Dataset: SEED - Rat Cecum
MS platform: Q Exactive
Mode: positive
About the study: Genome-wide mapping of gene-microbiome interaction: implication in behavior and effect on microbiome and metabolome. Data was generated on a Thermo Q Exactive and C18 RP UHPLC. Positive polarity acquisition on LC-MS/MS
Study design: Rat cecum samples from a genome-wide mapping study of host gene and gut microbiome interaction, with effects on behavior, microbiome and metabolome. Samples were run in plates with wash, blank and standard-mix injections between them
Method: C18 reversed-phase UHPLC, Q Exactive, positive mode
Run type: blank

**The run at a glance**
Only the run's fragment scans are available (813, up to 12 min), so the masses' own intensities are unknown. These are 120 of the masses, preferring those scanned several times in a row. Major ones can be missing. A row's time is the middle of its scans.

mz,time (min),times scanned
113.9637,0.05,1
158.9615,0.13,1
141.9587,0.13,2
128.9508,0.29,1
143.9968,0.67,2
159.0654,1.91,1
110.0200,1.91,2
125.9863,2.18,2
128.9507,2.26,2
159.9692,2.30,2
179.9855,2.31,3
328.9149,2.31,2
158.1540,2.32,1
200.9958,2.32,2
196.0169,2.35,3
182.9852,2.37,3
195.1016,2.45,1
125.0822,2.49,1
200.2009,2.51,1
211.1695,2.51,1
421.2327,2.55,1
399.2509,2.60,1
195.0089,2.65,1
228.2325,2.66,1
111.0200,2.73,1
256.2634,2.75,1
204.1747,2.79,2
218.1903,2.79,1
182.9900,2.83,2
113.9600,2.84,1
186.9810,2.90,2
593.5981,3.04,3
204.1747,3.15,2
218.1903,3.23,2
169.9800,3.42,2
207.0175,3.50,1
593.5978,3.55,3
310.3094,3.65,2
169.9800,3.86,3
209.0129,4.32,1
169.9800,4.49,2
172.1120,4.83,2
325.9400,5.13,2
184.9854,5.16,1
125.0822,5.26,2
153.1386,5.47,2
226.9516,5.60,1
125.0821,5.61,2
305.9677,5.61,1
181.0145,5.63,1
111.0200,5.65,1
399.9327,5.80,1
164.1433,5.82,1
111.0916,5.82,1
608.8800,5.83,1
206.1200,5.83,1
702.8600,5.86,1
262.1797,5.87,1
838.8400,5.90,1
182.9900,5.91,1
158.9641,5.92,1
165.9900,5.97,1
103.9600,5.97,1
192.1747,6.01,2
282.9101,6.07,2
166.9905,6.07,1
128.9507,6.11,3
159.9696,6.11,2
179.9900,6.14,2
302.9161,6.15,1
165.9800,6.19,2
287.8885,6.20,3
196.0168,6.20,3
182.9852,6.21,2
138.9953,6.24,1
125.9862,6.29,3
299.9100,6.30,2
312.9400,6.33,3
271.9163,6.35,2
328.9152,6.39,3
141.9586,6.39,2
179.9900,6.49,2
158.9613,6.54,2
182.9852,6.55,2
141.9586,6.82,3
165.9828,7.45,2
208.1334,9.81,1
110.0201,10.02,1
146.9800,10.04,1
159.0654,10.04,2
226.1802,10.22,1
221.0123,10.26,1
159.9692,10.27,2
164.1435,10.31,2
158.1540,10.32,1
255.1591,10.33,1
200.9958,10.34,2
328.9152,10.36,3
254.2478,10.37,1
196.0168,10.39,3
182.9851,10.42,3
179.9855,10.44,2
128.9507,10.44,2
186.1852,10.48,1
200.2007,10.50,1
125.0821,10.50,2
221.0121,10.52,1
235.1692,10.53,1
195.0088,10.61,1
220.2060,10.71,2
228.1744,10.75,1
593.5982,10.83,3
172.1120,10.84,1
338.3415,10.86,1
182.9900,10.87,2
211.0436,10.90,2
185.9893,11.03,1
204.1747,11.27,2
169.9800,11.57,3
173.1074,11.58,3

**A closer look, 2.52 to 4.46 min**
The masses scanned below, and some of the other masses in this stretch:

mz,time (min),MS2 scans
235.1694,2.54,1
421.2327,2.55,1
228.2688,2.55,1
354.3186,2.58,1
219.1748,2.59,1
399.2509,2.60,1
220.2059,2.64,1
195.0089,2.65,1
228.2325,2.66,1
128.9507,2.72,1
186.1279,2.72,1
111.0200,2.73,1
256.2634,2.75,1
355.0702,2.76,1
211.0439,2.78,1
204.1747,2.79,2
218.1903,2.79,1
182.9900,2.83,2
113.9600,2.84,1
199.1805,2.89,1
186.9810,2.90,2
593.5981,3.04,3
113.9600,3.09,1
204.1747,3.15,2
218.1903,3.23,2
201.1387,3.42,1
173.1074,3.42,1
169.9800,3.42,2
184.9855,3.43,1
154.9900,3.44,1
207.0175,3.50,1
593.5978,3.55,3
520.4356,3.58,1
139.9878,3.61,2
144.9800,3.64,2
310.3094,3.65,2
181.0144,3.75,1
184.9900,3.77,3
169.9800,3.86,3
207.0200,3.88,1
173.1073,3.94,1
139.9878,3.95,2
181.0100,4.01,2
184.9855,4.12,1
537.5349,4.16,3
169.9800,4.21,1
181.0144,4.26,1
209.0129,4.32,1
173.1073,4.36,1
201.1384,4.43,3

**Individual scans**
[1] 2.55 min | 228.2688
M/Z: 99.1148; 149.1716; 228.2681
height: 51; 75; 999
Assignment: Tentative composition C15H34N+. A better scan would help confirm this.

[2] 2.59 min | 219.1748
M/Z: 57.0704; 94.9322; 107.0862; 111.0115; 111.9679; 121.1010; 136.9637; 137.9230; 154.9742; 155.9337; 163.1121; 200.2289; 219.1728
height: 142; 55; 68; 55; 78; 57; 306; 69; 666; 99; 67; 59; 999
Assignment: Tentative composition C15H23O+. A better scan would help confirm this.

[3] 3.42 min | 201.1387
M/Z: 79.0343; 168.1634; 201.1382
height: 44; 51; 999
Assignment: The ion is C13H17N2+. A better scan would help confirm this.

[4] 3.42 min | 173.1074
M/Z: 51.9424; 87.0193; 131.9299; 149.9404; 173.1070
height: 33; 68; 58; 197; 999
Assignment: Reads as inorganic or metal-containing ion. A better scan would help confirm this.

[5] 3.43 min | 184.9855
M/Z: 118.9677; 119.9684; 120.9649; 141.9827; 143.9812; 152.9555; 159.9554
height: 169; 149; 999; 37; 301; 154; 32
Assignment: Reads as inorganic or metal-containing ion.

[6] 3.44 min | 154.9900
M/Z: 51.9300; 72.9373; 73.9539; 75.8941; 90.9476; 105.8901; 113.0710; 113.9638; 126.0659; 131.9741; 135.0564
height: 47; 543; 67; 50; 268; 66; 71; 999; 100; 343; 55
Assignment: Reads as inorganic or metal-containing ion.

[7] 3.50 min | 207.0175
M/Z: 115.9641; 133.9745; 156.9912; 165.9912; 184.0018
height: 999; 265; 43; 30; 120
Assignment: Reads as inorganic or metal-containing ion.

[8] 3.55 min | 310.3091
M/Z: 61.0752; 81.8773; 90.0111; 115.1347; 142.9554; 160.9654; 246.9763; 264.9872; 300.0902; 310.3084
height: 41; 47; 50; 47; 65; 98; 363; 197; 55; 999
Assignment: The ion is C20H40NO+. Possibly formed in the source.

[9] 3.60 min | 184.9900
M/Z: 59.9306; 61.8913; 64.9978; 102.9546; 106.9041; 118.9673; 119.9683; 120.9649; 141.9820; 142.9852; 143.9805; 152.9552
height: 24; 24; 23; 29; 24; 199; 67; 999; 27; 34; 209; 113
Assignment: Reads as inorganic or metal-containing ion.

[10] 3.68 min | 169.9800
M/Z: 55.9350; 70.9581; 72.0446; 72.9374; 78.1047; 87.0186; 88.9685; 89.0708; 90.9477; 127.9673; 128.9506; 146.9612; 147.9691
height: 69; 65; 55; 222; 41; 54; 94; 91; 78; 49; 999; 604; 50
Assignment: Reads as inorganic or metal-containing ion.

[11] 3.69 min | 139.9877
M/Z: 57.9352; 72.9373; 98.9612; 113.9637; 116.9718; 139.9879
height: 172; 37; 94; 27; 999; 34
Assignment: Reads as inorganic or metal-containing ion.

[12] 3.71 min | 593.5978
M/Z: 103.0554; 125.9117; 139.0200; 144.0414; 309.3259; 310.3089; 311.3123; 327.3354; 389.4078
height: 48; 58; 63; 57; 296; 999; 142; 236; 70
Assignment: [M+H]+ of C38H76N2O2; a weak lead is CCCCCCCCCCCCCCCCCC(=O)NCCNC(=O)CCCCCCCCCCCCCCCCC or something close to it. Likely class: Fatty Acyls.
Peak assignments:
309.3259: C20H41N2+
310.3089: C20H40NO+
327.3354: C20H43N2O+
Chance of each structure for C38H76N2O2 [M+H]+:
CCCCCCCCCCCCCCCCCC(=O)NCCNC(=O)CCCCCCCCCCCCCCCCC 49%
none of these 51%

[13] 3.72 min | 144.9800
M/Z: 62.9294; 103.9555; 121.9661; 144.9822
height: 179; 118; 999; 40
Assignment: Reads as inorganic or metal-containing ion. A better scan would help confirm this.

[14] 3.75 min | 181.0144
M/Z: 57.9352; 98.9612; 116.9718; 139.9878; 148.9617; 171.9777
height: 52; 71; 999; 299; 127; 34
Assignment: Reads as inorganic or metal-containing ion.

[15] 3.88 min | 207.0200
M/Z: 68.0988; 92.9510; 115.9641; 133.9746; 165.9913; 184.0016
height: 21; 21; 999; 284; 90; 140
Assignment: Reads as inorganic or metal-containing ion. A better scan would help confirm this.

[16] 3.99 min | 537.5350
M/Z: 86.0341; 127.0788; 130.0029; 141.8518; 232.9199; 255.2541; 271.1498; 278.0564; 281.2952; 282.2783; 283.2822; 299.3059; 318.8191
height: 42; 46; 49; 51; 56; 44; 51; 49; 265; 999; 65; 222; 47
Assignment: [M+H]+ of C34H68N2O2; a weak lead is N-[2-(hexadecanoylamino)ethyl]hexadecanamide, CCCCCCCCCCCCCCCC(=O)NCCNC(=O)CCCCCCCCCCCCCCC or something close to it. Likely class: Fatty Acyls. A better scan would help confirm this.
Peak assignments:
281.2952: C18H37N2+
282.2783: C18H36NO+
299.3059: C18H39N2O+

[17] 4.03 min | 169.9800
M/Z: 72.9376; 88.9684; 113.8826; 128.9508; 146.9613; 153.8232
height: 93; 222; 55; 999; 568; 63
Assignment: Reads as inorganic or metal-containing ion.

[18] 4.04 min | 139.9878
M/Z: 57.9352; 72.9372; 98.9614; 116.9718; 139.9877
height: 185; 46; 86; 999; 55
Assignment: Reads as inorganic or metal-containing ion.

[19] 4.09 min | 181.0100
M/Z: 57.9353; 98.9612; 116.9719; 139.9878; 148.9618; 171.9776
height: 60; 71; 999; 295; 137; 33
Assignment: Reads as inorganic or metal-containing ion.

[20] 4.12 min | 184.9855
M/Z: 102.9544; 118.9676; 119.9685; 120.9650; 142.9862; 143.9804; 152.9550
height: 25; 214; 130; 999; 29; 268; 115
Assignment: Reads as inorganic or metal-containing ion.

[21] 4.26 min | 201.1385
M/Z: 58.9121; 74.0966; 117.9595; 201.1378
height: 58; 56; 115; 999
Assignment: Tentative composition C13H17N2+. This ion alone may not settle the call.

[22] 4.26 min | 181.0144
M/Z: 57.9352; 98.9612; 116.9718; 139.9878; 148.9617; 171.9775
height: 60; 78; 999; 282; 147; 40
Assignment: Reads as inorganic or metal-containing ion.

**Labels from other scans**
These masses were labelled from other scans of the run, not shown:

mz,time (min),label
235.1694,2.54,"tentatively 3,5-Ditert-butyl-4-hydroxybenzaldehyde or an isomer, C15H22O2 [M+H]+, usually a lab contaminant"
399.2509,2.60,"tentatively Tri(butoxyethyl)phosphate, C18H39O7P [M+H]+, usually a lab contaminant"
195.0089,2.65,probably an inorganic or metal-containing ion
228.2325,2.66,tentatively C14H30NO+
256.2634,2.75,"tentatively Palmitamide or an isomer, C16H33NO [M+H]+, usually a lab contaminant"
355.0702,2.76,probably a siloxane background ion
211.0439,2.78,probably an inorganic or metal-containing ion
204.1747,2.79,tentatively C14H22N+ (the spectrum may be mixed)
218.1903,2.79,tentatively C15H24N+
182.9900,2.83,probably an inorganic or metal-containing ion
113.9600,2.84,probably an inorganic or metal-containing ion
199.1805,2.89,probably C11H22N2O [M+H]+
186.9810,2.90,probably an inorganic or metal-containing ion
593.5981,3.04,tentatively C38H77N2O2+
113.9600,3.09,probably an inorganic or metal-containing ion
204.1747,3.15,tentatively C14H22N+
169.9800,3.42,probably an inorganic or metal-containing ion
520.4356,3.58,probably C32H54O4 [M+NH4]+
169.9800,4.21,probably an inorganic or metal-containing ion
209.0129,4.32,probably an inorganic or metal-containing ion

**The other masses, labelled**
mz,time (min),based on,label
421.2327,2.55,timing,"probably [M+Na]+ of the molecule that gives 399.2509 (tentatively Tri(butoxyethyl)phosphate), usually a lab contaminant"
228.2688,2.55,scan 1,tentatively C15H34N+
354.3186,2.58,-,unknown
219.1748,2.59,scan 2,tentatively C15H23O+
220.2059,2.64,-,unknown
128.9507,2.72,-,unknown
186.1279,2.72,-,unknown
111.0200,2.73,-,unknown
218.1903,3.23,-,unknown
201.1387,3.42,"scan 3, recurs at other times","probably C13H17N2+ (perhaps background, or a peak's tail)"
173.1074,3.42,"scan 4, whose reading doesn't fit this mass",unknown
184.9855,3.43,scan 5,probably an inorganic or metal-containing ion
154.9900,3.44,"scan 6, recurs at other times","probably an inorganic or metal-containing ion (perhaps background, or a peak's tail)"
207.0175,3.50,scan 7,probably an inorganic or metal-containing ion
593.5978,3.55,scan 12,"tentatively CCCCCCCCCCCCCCCCCC(=O)NCCNC(=O)CCCCCCCCCCCCCCCCC or an isomer, C38H76N2O2 [M+H]+, usually a lab contaminant"
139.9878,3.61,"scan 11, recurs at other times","probably an inorganic or metal-containing ion (perhaps background, or a peak's tail)"
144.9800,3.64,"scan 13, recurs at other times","probably an inorganic or metal-containing ion (perhaps background, or a peak's tail)"
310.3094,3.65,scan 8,probably C20H40NO+
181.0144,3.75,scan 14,probably an inorganic or metal-containing ion
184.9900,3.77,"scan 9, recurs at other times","probably an inorganic or metal-containing ion (perhaps background, or a peak's tail)"
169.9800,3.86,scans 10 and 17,probably an inorganic or metal-containing ion
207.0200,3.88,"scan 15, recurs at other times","probably an inorganic or metal-containing ion (perhaps background, or a peak's tail)"
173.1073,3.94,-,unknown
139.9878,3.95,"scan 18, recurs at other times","probably an inorganic or metal-containing ion (perhaps background, or a peak's tail)"
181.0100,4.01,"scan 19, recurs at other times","probably an inorganic or metal-containing ion (perhaps background, or a peak's tail)"
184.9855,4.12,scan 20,probably an inorganic or metal-containing ion
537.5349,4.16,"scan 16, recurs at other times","tentatively N-[2-(hexadecanoylamino)ethyl]hexadecanamide or an isomer, C34H68N2O2 [M+H]+, usually a lab contaminant (perhaps background, or a peak's tail)"
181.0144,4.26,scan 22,probably an inorganic or metal-containing ion
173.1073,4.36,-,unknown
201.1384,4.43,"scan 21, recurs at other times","tentatively C13H17N2+ (perhaps background, or a peak's tail)"

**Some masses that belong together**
- At 2.60 min, 2 masses probably come from one molecule, tentatively Tri(butoxyethyl)phosphate (C18H39O7P), usually a lab contaminant: 399.2509 [M+H]+ and 421.2327 [M+Na]+.